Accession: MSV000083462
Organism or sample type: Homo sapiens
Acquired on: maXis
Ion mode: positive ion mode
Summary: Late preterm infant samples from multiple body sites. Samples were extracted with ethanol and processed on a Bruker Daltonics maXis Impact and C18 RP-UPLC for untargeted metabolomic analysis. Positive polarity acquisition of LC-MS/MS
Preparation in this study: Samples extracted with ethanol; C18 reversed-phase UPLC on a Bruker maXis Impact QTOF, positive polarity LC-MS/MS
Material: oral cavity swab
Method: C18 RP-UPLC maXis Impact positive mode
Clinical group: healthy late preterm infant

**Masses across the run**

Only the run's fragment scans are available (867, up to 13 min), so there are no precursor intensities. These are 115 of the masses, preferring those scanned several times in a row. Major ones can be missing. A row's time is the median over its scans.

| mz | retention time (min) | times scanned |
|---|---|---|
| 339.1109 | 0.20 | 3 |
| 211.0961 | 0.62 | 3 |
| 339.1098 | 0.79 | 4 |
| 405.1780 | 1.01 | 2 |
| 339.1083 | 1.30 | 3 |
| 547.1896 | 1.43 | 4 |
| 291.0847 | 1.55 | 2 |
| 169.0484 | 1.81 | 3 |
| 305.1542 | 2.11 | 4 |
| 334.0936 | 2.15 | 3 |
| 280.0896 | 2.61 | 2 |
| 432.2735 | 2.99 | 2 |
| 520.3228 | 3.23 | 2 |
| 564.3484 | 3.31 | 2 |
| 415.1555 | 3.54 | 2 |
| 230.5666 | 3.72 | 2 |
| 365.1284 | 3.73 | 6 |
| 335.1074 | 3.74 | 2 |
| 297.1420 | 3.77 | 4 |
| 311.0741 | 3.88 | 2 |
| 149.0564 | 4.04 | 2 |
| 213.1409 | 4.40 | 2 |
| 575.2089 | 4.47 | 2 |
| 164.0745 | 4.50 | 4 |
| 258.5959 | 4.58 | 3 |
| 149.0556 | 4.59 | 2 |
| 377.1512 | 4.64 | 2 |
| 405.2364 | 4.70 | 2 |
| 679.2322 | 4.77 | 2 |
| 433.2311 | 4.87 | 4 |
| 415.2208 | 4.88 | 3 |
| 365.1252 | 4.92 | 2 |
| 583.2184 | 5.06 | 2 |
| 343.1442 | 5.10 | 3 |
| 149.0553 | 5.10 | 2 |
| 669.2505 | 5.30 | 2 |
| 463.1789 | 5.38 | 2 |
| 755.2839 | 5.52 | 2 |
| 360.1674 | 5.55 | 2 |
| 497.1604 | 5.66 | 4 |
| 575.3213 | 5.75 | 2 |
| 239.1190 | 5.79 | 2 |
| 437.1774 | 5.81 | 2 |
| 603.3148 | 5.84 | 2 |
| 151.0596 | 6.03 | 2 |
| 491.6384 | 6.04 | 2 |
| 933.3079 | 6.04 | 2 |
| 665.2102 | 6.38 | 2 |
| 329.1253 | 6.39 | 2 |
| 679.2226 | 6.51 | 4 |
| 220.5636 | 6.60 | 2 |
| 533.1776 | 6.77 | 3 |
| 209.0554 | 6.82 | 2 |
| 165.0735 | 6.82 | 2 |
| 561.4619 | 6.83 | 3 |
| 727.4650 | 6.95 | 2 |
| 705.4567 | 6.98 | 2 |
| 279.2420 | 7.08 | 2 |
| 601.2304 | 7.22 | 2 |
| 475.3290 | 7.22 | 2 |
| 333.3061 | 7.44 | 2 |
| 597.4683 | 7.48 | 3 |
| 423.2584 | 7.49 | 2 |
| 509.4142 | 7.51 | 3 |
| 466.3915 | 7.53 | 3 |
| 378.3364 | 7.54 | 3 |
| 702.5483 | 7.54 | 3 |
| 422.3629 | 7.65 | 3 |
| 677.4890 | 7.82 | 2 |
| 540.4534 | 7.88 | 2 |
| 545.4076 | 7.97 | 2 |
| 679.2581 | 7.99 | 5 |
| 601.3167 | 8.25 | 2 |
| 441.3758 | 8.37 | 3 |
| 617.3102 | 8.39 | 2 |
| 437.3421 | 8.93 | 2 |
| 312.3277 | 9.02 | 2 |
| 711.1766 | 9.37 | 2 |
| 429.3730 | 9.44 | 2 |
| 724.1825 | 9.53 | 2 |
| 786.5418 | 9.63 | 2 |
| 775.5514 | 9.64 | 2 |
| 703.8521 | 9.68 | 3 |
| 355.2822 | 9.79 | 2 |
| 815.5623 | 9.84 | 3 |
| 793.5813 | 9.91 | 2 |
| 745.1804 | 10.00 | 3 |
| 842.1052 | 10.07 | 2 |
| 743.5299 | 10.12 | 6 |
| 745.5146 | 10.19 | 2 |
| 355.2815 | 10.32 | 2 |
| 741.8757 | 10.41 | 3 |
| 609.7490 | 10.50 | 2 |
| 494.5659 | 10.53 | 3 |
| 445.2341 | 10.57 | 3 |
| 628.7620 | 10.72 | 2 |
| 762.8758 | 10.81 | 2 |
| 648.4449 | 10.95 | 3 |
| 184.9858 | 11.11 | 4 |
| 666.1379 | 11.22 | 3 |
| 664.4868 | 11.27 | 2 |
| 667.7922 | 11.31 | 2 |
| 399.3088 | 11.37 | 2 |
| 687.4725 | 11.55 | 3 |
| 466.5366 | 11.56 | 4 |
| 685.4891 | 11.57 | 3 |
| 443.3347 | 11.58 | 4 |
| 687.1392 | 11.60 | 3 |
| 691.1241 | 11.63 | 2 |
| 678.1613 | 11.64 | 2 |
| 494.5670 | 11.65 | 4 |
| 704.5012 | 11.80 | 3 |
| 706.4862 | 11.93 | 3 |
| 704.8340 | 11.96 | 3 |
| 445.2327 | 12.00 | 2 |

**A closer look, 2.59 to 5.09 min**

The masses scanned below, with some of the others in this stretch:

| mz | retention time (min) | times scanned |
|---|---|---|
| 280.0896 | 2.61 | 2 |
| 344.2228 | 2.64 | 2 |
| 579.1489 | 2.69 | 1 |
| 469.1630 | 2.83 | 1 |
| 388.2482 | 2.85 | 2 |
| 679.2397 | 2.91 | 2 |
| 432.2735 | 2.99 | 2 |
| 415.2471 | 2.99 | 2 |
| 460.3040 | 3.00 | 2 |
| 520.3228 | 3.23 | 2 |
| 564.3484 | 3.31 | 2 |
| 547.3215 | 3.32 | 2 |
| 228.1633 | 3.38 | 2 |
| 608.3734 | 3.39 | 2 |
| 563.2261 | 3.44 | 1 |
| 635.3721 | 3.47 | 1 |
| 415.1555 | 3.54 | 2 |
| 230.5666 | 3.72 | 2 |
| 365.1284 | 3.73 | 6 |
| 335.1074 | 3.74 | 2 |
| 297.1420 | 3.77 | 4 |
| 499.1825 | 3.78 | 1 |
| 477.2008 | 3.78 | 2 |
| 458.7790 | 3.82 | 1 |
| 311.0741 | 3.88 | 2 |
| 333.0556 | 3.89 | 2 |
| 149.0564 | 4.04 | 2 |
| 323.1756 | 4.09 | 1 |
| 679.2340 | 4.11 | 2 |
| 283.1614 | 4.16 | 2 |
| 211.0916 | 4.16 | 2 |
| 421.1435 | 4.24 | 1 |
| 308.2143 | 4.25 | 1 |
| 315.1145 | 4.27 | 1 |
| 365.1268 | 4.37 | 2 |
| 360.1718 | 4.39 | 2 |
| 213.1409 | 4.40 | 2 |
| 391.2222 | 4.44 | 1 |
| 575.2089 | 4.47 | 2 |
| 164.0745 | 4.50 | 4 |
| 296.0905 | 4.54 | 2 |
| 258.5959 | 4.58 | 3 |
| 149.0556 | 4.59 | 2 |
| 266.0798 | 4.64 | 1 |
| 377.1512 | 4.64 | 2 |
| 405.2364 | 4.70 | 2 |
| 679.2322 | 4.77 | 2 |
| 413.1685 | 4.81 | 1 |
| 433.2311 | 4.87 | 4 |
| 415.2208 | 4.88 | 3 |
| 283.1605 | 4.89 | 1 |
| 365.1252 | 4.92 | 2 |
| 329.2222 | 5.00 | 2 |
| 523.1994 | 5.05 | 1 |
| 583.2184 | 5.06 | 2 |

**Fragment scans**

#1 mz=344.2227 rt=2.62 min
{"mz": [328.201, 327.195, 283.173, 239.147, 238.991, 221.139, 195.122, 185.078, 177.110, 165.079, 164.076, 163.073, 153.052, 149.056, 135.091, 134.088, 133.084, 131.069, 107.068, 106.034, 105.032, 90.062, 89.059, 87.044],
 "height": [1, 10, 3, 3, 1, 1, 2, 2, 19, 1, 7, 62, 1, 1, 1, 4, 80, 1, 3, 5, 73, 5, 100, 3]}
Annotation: Ion formula probably C18H34NO3S+. This ion alone may not settle the call. Confidence 0.72.
Assigned peaks:
- 105.032 C7H5O+

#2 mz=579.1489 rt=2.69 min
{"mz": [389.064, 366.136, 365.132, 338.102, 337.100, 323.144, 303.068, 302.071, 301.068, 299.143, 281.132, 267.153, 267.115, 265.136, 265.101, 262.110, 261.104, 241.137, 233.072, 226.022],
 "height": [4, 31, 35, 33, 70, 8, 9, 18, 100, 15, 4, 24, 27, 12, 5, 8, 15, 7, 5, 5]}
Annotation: Formula candidates: C25H27N2O14+ 0.09.

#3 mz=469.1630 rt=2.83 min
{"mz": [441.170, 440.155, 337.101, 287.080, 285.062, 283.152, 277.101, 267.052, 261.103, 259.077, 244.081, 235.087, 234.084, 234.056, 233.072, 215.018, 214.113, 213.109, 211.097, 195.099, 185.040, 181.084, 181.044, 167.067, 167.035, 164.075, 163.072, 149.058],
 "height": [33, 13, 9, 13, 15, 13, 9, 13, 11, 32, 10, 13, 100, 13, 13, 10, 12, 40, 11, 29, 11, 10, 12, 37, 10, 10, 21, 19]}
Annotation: Ion formula probably C20H30NaO11+. This scan alone may not settle the call. Confidence 0.61.
Possible structures for C20H30O11 [M+Na]+ (probability):
- COc1cc(C=CCO)cc(OC)c1OC(CO)COC1OC(CO)C(O)C(O)C1O (0.22)
- other (0.78)
Assigned peaks:
- 149.058 C7H10NaO2+
- 163.072 C8H12NaO2+
- 167.035 C8H7O4+
- 167.067 C7H12NaO3+
- 181.084 C8H14NaO3+
- 195.099 C9H16NaO3+
- 213.109 C9H18NaO4+
- 259.077 C9H16NaO7+
- 267.052 C12H11O7+
- 285.062 C12H13O8+
- 287.080 C12H15O8+
- 441.170 C19H30NaO10+ loss of CO

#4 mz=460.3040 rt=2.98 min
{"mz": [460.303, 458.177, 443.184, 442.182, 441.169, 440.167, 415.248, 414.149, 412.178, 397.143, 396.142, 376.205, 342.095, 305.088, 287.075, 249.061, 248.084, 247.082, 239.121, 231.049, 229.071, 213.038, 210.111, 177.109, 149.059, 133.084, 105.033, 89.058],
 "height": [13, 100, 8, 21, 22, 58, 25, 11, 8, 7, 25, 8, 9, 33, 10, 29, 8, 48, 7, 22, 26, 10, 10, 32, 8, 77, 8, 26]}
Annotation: Losses from the precursor: C2H7N to 415.248. By mass alone: 89.058 C4H9O2+.

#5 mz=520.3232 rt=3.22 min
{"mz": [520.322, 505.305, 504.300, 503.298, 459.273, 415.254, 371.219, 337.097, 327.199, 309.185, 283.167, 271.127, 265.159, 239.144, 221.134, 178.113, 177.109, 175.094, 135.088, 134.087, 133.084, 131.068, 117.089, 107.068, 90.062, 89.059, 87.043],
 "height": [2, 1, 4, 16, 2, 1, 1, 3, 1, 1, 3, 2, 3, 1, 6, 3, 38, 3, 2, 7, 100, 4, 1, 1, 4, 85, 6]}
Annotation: Losses from the precursor: NH3 to 503.298. By mass alone: 89.059 C4H9O2+, 87.043 C4H7O2+.

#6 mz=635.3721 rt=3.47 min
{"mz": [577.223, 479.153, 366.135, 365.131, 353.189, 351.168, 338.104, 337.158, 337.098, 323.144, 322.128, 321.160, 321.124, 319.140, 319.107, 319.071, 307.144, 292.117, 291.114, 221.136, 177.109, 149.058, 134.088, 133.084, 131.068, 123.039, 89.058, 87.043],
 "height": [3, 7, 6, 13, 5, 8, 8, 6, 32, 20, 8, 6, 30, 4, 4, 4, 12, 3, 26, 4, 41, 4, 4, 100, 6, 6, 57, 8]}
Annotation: By mass alone: 89.058 C4H9O2+, 87.043 C4H7O2+.

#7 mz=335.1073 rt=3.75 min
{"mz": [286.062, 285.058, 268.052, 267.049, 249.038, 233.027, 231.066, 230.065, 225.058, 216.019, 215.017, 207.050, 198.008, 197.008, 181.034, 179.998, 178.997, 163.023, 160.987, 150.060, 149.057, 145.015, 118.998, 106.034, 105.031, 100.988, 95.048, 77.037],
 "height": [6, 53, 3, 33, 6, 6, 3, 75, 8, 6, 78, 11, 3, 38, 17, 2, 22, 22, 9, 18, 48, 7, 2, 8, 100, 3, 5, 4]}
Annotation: Reads as metal adduct ion. Confidence 0.52.

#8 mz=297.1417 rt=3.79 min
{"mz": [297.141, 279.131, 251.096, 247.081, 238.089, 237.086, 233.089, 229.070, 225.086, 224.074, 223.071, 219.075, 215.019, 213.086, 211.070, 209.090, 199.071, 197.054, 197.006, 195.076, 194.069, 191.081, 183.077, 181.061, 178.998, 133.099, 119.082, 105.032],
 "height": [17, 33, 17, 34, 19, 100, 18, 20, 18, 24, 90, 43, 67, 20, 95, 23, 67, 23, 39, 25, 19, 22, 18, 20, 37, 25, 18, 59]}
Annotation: Losses from the precursor: H2O to 279.131.

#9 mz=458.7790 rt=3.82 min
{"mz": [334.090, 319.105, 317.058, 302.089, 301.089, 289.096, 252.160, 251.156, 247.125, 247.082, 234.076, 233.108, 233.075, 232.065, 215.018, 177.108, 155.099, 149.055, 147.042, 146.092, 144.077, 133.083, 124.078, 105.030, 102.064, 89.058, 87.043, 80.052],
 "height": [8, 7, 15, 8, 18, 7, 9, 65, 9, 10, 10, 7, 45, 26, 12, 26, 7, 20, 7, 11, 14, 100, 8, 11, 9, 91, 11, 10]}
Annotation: By mass alone: 89.058 C4H9O2+, 87.043 C4H7O2+.

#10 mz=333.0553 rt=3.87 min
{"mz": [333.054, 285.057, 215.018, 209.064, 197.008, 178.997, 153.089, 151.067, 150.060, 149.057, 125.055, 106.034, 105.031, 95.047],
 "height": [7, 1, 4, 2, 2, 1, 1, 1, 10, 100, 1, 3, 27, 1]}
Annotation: Formula candidates: C15H13N2O5S+ 0.30.

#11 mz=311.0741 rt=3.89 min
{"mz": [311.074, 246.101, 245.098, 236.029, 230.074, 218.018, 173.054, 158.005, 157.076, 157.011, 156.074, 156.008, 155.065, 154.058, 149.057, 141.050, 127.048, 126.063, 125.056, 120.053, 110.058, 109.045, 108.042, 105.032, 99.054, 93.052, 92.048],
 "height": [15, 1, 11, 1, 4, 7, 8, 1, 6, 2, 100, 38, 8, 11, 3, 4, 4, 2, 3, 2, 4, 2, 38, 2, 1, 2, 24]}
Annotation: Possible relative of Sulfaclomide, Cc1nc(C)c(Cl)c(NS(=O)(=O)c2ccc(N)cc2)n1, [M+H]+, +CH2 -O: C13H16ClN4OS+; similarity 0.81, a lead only. Formula candidates: C10H11N6O6+ 0.23. By mass alone: 173.054 C6H9N2O4+.

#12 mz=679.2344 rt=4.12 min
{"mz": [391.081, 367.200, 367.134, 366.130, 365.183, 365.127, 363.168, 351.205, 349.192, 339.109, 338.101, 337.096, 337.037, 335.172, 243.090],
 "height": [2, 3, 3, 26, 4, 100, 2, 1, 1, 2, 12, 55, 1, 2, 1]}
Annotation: Ion formula probably C34H40NaO13+. This ion alone may not settle the call. Confidence 0.61.

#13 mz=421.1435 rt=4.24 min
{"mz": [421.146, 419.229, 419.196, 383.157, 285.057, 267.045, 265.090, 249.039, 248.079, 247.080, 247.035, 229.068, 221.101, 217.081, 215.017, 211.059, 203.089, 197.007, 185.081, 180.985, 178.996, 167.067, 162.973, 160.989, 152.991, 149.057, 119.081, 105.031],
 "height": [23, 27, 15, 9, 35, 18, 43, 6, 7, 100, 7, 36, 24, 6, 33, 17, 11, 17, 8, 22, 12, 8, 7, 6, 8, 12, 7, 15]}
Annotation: Formula candidates: C14H26N2NaO11+ 0.10.

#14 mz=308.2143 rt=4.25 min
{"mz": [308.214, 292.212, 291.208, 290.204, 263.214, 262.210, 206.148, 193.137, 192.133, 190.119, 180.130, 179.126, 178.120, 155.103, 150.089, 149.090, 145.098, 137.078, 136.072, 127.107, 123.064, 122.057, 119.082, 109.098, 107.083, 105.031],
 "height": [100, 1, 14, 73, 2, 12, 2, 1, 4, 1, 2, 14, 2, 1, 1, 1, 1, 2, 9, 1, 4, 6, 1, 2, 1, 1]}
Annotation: Losses from the precursor: H2O to 290.204, CH2O2 to 262.210.

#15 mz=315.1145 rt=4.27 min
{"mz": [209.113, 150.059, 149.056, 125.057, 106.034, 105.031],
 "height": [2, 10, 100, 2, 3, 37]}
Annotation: Ion formula probably C18H16N2NaO2+. This ion alone may not settle the call. Confidence 0.52.
Assigned peaks:
- 105.031 C5H6NaO+
- 149.056 C7H10NaO2+

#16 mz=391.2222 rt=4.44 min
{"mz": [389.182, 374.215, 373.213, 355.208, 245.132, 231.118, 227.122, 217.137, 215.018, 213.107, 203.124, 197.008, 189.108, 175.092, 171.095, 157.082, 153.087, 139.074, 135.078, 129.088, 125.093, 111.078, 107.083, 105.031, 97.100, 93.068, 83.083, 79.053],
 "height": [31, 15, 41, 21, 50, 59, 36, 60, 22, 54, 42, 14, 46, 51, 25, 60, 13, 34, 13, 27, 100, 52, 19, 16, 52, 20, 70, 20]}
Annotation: Ion formula probably C19H32N2NaO5+. This ion alone may not settle the call. Confidence 0.75.
Assigned peaks:
- 97.100 C7H13+
- 111.078 C5H12NaO+
- 125.093 C6H14NaO+
- 139.074 C6H12NaO2+
- 157.082 C6H14NaO3+
- 231.118 C9H20NaO5+
- 373.213 C19H30N2NaO4+ loss of H2O

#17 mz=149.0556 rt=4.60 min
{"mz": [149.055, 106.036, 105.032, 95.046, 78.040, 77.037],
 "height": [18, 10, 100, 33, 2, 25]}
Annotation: Formula candidates: C4H9N2O4+ 0.37.

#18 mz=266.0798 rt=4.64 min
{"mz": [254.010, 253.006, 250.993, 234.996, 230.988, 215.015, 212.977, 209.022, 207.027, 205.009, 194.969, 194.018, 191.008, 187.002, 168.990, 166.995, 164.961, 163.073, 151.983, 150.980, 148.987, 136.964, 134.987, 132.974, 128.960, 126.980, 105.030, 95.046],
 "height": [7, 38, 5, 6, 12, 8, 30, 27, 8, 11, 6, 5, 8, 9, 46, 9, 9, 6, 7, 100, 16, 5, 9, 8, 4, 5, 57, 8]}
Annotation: Formula candidates: C7H18NNaO6P+ 0.09.

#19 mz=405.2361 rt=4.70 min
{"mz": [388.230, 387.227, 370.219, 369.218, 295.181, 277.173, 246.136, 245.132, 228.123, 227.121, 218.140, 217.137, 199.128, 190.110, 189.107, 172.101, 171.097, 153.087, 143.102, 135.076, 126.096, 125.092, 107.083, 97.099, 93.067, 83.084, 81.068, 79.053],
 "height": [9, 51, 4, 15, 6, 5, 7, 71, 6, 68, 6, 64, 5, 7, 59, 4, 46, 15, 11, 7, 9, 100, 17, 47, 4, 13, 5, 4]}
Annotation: Losses from the precursor: H2O to 387.227, 2 H2O to 369.218. By mass alone: 83.084 C6H11+.

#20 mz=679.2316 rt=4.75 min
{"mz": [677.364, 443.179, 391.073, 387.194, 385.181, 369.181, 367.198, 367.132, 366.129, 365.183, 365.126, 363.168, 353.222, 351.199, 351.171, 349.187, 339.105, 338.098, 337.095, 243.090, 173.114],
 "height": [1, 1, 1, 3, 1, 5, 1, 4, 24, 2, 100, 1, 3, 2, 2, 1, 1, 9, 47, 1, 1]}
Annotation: Formula candidates: C32H39O16+ 0.09.

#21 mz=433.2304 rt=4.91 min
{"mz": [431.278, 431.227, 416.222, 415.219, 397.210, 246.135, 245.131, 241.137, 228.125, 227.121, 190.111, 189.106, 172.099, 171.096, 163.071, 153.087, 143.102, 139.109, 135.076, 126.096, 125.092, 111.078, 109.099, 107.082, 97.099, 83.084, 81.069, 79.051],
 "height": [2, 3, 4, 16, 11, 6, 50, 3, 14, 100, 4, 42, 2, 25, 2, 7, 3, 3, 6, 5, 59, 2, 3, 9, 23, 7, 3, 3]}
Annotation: Losses from the precursor: H2O to 415.219, 2 H2O to 397.210. By mass alone: 83.084 C6H11+.

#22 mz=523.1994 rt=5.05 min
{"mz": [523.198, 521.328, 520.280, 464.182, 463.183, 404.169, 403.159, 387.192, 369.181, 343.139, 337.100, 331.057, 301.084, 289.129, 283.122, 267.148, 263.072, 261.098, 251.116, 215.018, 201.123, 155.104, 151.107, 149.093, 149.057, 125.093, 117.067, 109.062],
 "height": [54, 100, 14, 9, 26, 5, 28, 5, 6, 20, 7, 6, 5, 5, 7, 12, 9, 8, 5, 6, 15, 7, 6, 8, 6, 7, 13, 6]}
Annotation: Losses from the precursor: C2H4O2 to 463.183, C6H12O6 to 343.139. By mass alone: 151.107 C5H15N2O3+.

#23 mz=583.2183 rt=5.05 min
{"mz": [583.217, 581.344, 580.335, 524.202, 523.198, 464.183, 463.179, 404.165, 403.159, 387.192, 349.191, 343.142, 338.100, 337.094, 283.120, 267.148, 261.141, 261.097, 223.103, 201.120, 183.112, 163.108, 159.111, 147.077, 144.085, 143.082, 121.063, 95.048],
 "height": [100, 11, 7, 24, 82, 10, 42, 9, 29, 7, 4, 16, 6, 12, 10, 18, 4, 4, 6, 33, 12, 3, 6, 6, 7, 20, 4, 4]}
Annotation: Losses from the precursor: C2H4O2 to 523.198, C6H12O6 to 403.159.

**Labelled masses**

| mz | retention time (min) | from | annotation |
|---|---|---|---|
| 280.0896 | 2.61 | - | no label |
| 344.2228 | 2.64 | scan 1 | tentatively C18H34NO3S+ |
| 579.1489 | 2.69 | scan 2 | no label |
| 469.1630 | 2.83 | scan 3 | tentatively C20H30NaO11+ |
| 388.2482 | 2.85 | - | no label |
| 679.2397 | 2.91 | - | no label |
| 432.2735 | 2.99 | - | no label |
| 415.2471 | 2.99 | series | probably an ethoxylated polymer, one of a series with steps of C2H4O |
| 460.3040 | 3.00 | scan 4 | no label |
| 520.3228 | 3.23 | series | probably an ethoxylated polymer, one of a series with steps of C2H4O |
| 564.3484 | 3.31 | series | probably an ethoxylated polymer, one of a series with steps of C2H4O |
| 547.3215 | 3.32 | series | probably an ethoxylated polymer, one of a series with steps of C2H4O |
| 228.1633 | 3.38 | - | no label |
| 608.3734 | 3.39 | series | probably an ethoxylated polymer, one of a series with steps of C2H4O |
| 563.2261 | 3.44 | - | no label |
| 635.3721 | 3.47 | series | probably an ethoxylated polymer, one of a series with steps of C2H4O |
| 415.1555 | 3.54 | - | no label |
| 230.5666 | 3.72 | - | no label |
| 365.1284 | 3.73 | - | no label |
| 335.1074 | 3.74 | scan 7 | probably a metal adduct ion |
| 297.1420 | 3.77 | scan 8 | no label |
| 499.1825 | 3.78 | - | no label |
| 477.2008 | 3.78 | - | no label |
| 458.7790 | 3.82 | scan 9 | no label |
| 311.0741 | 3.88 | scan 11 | no label |
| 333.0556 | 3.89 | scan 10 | no label |
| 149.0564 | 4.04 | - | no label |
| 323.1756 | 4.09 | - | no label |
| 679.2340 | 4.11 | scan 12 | tentatively C34H40NaO13+ |
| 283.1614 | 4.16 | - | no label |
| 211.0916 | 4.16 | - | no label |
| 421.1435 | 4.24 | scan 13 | no label |
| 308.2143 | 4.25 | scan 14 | no label |
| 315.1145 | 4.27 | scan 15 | tentatively C18H16N2NaO2+ |
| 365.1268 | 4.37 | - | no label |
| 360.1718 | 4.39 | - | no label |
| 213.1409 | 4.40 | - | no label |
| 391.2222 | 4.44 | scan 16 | tentatively C19H32N2NaO5+ |
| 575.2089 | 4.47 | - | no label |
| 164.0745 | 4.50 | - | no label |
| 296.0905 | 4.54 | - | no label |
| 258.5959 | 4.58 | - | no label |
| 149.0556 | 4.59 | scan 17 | no label |
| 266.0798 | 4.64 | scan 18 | no label |
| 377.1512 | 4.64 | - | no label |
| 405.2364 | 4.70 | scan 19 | no label |
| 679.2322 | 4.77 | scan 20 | no label |
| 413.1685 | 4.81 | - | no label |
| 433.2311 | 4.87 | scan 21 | no label |
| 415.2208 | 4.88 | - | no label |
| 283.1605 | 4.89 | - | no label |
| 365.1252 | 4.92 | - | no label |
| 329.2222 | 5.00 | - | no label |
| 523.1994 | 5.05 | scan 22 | no label |
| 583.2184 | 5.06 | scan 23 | no label |